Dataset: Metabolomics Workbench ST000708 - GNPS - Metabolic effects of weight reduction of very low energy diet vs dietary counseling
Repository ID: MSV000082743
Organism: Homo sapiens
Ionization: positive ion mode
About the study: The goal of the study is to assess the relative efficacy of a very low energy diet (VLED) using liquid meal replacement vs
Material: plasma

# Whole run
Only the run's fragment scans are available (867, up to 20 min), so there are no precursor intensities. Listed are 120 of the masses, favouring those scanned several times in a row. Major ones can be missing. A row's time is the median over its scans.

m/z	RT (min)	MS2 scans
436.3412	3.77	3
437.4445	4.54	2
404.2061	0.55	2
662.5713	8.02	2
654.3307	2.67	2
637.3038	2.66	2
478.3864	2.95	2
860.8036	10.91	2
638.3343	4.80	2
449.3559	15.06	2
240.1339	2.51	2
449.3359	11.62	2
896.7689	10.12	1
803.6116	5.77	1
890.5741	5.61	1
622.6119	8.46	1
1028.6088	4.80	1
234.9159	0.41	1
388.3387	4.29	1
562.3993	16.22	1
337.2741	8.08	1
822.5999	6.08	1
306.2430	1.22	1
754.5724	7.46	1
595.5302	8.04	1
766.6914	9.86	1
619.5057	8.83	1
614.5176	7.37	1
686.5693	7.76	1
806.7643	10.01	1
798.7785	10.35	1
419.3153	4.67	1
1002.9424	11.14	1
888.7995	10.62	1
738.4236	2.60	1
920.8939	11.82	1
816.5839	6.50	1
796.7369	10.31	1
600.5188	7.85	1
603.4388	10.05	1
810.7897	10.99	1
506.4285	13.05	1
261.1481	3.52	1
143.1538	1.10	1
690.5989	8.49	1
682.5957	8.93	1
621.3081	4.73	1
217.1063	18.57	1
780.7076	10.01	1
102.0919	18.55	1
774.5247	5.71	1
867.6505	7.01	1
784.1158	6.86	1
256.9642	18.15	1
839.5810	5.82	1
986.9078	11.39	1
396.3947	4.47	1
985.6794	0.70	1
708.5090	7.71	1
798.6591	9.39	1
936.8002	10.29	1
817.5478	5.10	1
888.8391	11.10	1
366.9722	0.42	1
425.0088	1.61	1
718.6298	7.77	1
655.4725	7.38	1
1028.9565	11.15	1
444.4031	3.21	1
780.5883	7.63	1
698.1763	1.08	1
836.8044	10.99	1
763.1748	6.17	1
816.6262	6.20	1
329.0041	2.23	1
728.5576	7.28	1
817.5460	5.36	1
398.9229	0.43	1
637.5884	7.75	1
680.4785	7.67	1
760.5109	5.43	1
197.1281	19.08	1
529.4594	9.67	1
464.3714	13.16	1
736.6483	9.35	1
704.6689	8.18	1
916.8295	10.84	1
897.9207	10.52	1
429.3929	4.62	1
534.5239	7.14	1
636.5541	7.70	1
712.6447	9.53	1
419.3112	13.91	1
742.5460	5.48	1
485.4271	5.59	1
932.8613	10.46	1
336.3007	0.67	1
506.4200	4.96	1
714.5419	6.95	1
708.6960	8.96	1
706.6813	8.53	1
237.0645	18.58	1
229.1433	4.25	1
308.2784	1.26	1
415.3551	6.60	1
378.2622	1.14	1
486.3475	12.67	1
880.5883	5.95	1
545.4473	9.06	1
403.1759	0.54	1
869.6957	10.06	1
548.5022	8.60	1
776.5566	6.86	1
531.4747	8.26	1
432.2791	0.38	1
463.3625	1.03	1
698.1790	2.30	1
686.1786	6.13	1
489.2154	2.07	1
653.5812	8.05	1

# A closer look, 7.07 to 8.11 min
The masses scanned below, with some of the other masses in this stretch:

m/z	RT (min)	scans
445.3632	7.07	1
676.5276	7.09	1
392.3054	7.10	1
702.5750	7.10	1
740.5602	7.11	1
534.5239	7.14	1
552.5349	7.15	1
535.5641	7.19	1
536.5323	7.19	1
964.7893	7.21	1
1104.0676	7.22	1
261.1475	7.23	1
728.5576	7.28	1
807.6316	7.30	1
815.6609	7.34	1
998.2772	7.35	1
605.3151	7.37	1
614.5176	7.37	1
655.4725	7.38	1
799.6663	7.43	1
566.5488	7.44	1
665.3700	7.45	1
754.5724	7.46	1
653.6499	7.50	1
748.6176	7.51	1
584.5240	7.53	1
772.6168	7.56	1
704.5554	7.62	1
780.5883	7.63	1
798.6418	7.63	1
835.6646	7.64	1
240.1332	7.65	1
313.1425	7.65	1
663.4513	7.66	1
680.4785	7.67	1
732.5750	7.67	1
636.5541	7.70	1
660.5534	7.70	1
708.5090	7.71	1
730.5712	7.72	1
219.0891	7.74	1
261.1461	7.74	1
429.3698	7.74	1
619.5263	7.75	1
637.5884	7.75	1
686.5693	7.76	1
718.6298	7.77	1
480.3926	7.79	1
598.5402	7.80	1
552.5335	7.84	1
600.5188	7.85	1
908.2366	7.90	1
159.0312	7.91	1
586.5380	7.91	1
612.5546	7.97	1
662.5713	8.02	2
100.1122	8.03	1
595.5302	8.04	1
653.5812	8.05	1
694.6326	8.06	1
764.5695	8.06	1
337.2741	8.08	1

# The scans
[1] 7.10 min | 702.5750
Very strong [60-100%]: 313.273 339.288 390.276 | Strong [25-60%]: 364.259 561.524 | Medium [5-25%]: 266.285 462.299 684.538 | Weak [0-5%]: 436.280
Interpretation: Ranked ion formulas (unconfirmed): C40H81NO6P+, score 0.30; C42H76N3O5+, score 0.10. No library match.

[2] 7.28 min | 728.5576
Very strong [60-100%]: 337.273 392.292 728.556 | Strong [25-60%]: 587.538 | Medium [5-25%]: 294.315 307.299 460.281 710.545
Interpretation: Composition C41H79NO7P+; not identified further. Estimated probability 0.99. Likely class: Glycerophospholipids.
Peak assignments:
m/z 294.315 C20H40N+
m/z 307.299 C21H39O+
m/z 337.273 C21H37O3+
m/z 392.292 C20H43NO4P+
m/z 460.281 C23H43NO6P+
m/z 587.538 C39H71O3+
m/z 710.545 C41H77NO6P+
m/z 728.556 precursor

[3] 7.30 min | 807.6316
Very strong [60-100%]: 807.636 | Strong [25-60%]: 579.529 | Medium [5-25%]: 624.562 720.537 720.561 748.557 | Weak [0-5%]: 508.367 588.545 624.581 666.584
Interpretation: Composition C45H89N2NaO6P+; not identified further. Estimated probability 0.97.
Peak assignments:
m/z 588.545 C35H75NO3P+
m/z 720.561 C41H80NNaO5P+
m/z 748.557 C42H80NNaO6P+
m/z 807.636 precursor

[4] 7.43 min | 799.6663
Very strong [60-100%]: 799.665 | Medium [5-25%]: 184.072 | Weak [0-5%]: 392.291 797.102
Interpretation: Lipid: SM 41:2;O2 (C46H91N2O6P, [M+H]+). Sum composition; the individual chains are not resolved.
Peak assignments:
m/z 184.072 C5H15NO4P+
m/z 392.291 C20H43NO4P+
m/z 799.665 precursor

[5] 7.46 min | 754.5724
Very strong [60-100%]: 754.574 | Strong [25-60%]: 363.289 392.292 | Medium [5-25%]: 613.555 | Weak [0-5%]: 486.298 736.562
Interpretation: Tentatively the lipid PE O-38:4 (C43H80NO7P, [M+H]+). Estimated probability 0.60.
Peak assignments:
m/z 363.289 C23H39O3+
m/z 486.298 C25H45NO6P+
m/z 613.555 C41H73O3+
m/z 736.562 C43H79NO6P+
m/z 754.574 precursor

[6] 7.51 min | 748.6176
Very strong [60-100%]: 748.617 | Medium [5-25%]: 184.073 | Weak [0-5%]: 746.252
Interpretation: Tentatively the lipid PC O-34:0 (C42H86NO7P, [M+H]+). This scan alone may not settle the call. Estimated probability 0.68.
Peak assignments:
m/z 184.073 C5H15NO4P+
m/z 748.617 precursor

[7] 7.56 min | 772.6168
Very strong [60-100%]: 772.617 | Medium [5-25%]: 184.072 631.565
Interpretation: Tentative composition C44H87NO7P+. This scan alone may not settle the call. Estimated probability 0.71.
Peak assignments:
m/z 184.072 C5H15NO4P+
m/z 631.565 C41H75O4+
m/z 772.617 precursor

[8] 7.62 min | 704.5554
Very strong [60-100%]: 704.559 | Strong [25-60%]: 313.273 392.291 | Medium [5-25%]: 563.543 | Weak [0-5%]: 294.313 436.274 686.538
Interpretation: Probably PE O-34:1, C39H78NO7P, as [M+H]+. This scan alone may not settle the call. Estimated probability 0.89.
Peak assignments:
m/z 313.273 C19H37O3+
m/z 392.291 C20H43NO4P+
m/z 704.559 precursor

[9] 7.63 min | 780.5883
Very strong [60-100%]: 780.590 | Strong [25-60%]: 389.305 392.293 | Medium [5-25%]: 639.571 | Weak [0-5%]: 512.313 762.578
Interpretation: Tentatively the lipid PE O-40:5 (C45H82NO7P, [M+H]+). Estimated probability 0.52.
Peak assignments:
m/z 389.305 C25H41O3+
m/z 512.313 C27H47NO6P+
m/z 639.571 C43H75O3+
m/z 762.578 C45H81NO6P+
m/z 780.590 precursor

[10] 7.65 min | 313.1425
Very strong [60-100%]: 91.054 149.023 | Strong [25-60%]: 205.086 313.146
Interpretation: [M+H]+ of C19H20O4; probably Benzyl butyl phthalate, CCCCOC(=O)c1ccccc1C(=O)OCc1ccccc1 or a near isomer. Estimated probability 0.81. Likely class: Benzene and substituted derivatives.
Structure candidates for C19H20O4 [M+H]+, most likely first:
Benzyl butyl phthalate, CCCCOC(=O)c1ccccc1C(=O)OCc1ccccc1: 0.45
none of these: 0.55
Peak assignments:
m/z 91.054 C7H7+
m/z 149.023 C8H5O3+
m/z 205.086 C12H13O3+
m/z 313.146 precursor

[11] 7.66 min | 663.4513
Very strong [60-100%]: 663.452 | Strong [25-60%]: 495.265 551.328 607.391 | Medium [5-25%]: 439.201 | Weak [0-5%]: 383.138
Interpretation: Level 2: Tris(2,4-di-tert-butylphenyl)phosphate | C42H63O4P | [M+H]+ | CC(C)(C)c1ccc(OP(=O)(Oc2ccc(C(C)(C)C)cc2C(C)(C)C)Oc2ccc(C(C)(C)C)cc2C(C)(C)C)c(C(C)(C)C)c1.
Peak assignments:
m/z 383.138 C22H24O4P+
m/z 439.201 C26H32O4P+
m/z 495.265 C30H40O4P+
m/z 551.328 C34H48O4P+
m/z 607.391 C38H56O4P+
m/z 663.452 precursor

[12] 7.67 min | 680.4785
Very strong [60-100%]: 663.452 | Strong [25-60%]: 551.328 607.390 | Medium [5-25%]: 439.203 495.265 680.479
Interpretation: Appears at about the same time as scan 11, and together they fit one molecule, C42H63O4P, as [M+H]+ there and [M+NH4]+ here. Likely Tris(2,4-di-tert-butylphenyl)phosphate, CC(C)(C)c1ccc(OP(=O)(Oc2ccc(C(C)(C)C)cc2C(C)(C)C)Oc2ccc(C(C)(C)C)cc2C(C)(C)C)c(C(C)(C)C)c1 (C42H63O4P, [M+NH4]+). Estimated probability 0.73.
Structure candidates for C42H63O4P [M+NH4]+, most likely first:
Tris(2,4-di-tert-butylphenyl)phosphate, CC(C)(C)c1ccc(OP(=O)(Oc2ccc(C(C)(C)C)cc2C(C)(C)C)Oc2ccc(C(C)(C)C)cc2C(C)(C)C)c(C(C)(C)C)c1: 0.73
tris(3,5-ditert-butylphenyl) phosphate, CC(C)(C)c1cc(OP(=O)(Oc2cc(C(C)(C)C)cc(C(C)(C)C)c2)Oc2cc(C(C)(C)C)cc(C(C)(C)C)c2)cc(C(C)(C)C)c1: 0.04
none of these: 0.23
Peak assignments:
m/z 439.203 C26H32O4P+
m/z 495.265 C30H40O4P+
m/z 551.328 C34H48O4P+
m/z 607.390 C38H56O4P+
m/z 663.452 C42H64O4P+
m/z 680.479 precursor

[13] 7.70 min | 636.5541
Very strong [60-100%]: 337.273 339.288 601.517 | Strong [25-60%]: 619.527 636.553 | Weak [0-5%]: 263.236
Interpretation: Lipid: DG 18:1_18:2 (C39H70O5, [M+NH4]+). Double-bond positions are not determined.
Peak assignments:
m/z 263.236 C18H31O+
m/z 337.273 C21H37O3+
m/z 339.288 C21H39O3+
m/z 601.517 C39H69O4+
m/z 619.527 C39H71O5+
m/z 636.553 precursor

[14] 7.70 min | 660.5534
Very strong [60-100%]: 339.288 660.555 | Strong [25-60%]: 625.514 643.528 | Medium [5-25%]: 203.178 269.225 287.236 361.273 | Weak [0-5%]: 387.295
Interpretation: Likely formula C41H70O5 ([M+NH4]+, ion C41H74NO5+). Estimated probability 0.99.
Peak assignments:
m/z 203.178 C15H23+
m/z 269.225 C20H29+
m/z 287.236 C20H31O+
m/z 339.288 C21H39O3+
m/z 361.273 C23H37O3+
m/z 643.528 C41H71O5+
m/z 660.555 precursor

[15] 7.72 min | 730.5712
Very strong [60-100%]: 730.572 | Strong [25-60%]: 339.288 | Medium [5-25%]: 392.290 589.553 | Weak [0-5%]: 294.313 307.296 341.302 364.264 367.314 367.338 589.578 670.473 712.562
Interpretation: Tentatively the lipid PE O-36:2 (C41H80NO7P, [M+H]+). Estimated probability 0.53.
Peak assignments:
m/z 339.288 C21H39O3+
m/z 364.264 C25H34NO+
m/z 392.290 C20H43NO4P+
m/z 589.553 C39H73O3+
m/z 712.562 C41H79NO6P+
m/z 730.572 precursor

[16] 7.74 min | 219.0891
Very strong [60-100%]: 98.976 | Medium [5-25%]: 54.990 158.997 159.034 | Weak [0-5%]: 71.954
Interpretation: Likely metal adduct ion. Estimated probability 0.71.

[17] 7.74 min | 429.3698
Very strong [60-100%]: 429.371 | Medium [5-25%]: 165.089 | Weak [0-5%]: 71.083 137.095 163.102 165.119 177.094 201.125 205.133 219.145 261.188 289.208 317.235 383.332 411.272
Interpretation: Composition C29H49O2+; not identified further. This scan alone may not settle the call.

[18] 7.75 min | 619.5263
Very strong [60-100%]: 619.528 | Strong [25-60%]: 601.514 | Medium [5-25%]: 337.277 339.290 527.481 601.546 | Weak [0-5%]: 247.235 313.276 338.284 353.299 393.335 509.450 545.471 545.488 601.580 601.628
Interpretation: Elutes with scan 13, and together they fit one molecule, C39H70O5, as [M+NH4]+ there and [M+H]+ here. So this ion is probably C39H71O5+.

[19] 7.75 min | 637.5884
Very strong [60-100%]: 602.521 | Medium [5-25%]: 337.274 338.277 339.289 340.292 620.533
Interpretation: Tentative composition C39H77N2O4+. Much of the strong signal is not assigned to this ion.

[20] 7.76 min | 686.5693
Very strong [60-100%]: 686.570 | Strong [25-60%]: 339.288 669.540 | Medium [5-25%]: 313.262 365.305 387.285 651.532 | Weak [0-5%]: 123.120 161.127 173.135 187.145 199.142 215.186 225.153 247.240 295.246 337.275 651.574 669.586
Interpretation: Composition C43H76NO5+; not identified further. Estimated probability 0.98. Likely class: Glycerolipids. This scan alone may not settle the call.
Peak assignments:
m/z 247.240 C18H31+
m/z 337.275 C21H37O3+
m/z 339.288 C21H39O3+
m/z 365.305 C23H41O3+
m/z 651.532 C43H71O4+
m/z 686.570 precursor

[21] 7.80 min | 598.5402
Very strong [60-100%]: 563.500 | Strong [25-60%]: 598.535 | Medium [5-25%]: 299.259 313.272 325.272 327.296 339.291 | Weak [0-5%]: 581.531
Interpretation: DG 33:1, C36H68O5, [M+NH4]+; diacylglycerol by its class-specific fragments.
Peak assignments:
m/z 299.259 C21H33N+•
m/z 313.272 C19H37O3+
m/z 325.272 C20H37O3+
m/z 339.291 C21H39O3+
m/z 563.500 C36H67O4+
m/z 598.535 precursor

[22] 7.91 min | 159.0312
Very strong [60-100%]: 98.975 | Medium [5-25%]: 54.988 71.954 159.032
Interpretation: Likely inorganic or metal-containing ion. Estimated probability 0.80.

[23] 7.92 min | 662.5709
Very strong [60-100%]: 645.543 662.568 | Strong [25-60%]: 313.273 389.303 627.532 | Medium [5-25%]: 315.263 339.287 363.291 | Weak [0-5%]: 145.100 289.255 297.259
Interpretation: Composition C41H76NO5+; not identified further. Estimated probability 1.00.
Peak assignments:
m/z 313.273 C19H37O3+
m/z 339.287 C21H39O3+
m/z 363.291 C26H37N+•
m/z 389.303 C25H41O3+
m/z 627.532 C41H71O4+
m/z 645.543 C41H73O5+
m/z 662.568 precursor

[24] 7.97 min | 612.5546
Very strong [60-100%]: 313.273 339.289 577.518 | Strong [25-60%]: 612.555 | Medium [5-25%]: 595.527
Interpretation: [M+NH4]+ of DG 16:0_18:1, C37H70O5 (rule-based lipid annotation). Chain lengths come from the fragments; sn-positions and double-bond positions are open.
Peak assignments:
m/z 313.273 C19H37O3+
m/z 339.289 C21H39O3+
m/z 577.518 C37H69O4+
m/z 595.527 C37H71O5+
m/z 612.555 precursor

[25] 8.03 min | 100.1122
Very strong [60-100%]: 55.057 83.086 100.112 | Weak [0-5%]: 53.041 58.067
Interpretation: Composition C6H14N+; not identified further.

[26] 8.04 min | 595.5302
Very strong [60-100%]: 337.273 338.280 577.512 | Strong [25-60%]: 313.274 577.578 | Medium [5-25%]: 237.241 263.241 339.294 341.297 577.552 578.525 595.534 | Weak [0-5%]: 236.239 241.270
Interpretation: Comes out with scan 24, and the two masses fit one molecule, C37H70O5, as [M+NH4]+ there and [M+H]+ here. That would make the ion C37H71O5+.
Peak assignments:
m/z 313.274 C19H37O3+
m/z 337.273 C21H37O3+
m/z 595.534 precursor

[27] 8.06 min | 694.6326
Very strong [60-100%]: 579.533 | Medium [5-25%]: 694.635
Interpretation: Tentative composition C43H84NO5+. Estimated probability 0.70.
Peak assignments:
m/z 579.533 C37H71O4+
m/z 694.635 precursor

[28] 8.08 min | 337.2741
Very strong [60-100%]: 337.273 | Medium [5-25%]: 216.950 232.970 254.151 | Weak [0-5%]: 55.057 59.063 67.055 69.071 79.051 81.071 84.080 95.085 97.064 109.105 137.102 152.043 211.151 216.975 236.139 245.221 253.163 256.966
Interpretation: Fragments with one fitting formula: 95.085 C7H11+. Formula: undetermined. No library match.

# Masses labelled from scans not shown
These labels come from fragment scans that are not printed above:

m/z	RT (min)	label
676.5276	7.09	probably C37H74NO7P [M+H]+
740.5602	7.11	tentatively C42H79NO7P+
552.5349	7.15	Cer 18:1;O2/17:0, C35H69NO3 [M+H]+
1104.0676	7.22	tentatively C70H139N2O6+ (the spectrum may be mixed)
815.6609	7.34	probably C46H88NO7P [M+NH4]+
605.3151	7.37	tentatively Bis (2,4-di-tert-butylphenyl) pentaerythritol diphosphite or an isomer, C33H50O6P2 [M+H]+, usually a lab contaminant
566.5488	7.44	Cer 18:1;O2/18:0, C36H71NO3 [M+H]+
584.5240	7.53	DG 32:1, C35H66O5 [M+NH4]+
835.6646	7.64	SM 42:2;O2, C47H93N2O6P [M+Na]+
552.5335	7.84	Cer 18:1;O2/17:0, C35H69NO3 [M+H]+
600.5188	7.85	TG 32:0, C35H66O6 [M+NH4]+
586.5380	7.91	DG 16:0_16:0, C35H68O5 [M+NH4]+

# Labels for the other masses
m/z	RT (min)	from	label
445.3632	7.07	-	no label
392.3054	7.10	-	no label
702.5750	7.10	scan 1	no label
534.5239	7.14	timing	probably [M+H-H2O]+ of the molecule that gives 552.5349 (Cer 18:1;O2/17:0)
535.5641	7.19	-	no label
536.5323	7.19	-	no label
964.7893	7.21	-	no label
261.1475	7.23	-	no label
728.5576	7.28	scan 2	C41H79NO7P+
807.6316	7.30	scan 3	C45H89N2NaO6P+
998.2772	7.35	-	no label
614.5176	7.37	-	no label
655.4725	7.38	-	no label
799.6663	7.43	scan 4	SM 41:2;O2, C46H91N2O6P [M+H]+
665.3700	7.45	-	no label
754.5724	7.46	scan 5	tentatively PE O-38:4, C43H80NO7P [M+H]+
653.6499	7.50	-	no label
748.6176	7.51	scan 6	tentatively PC O-34:0, C42H86NO7P [M+H]+
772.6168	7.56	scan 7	tentatively C44H87NO7P+
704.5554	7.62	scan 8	likely PE O-34:1, C39H78NO7P [M+H]+
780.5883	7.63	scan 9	tentatively PE O-40:5, C45H82NO7P [M+H]+
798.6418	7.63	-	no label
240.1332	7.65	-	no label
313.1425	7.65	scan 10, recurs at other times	likely Benzyl butyl phthalate or an isomer, C19H20O4 [M+H]+, usually a lab contaminant (perhaps background, or a peak's tail)
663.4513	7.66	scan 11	putatively Tris(2,4-di-tert-butylphenyl)phosphate, C42H63O4P [M+H]+, usually a lab contaminant
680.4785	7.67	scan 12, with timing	probably [M+NH4]+ of the molecule that gives 663.4513 (putatively Tris(2,4-di-tert-butylphenyl)phosphate), usually a lab contaminant
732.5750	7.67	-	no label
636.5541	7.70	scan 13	DG 18:1_18:2, C39H70O5 [M+NH4]+
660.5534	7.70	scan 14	probably C41H70O5 [M+NH4]+
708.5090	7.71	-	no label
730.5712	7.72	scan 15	tentatively PE O-36:2, C41H80NO7P [M+H]+
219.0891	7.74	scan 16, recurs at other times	probably a metal adduct ion (perhaps background, or a peak's tail)
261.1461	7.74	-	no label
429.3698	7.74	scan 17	probably C29H49O2+
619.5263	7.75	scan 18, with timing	probably [M+H]+ of the molecule that gives 636.5541 (DG 18:1_18:2)
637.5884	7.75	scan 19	tentatively C39H77N2O4+ (the spectrum may be mixed)
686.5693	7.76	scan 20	probably C43H76NO5+
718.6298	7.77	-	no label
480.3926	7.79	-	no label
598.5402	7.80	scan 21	DG 33:1, C36H68O5 [M+NH4]+
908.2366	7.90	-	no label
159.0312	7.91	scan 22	probably an inorganic or metal-containing ion
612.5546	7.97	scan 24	DG 16:0_18:1, C37H70O5 [M+NH4]+
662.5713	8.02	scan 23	C41H76NO5+
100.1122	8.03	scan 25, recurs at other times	probably C6H14N+ (perhaps background, or a peak's tail)
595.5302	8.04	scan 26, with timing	probably [M+H]+ of the molecule that gives 612.5546 (DG 16:0_18:1)
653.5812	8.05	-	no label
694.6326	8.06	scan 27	tentatively C43H84NO5+
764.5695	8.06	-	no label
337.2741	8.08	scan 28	no label

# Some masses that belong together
- At 7.15 min, 2 masses probably come from one molecule, Cer 18:1;O2/17:0 (C35H69NO3): 552.5349 [M+H]+ and 534.5239 [M+H-H2O]+.
- At 7.66 min, 2 masses probably come from one molecule, putatively Tris(2,4-di-tert-butylphenyl)phosphate (C42H63O4P), usually a lab contaminant: 663.4513 [M+H]+ and 680.4785 [M+NH4]+.
- At 7.70 min, 2 masses probably come from one molecule, DG 18:1_18:2 (C39H70O5): 636.5541 [M+NH4]+ and 619.5263 [M+H]+.
- At 7.97 min, 2 masses probably come from one molecule, DG 16:0_18:1 (C37H70O5): 612.5546 [M+NH4]+ and 595.5302 [M+H]+.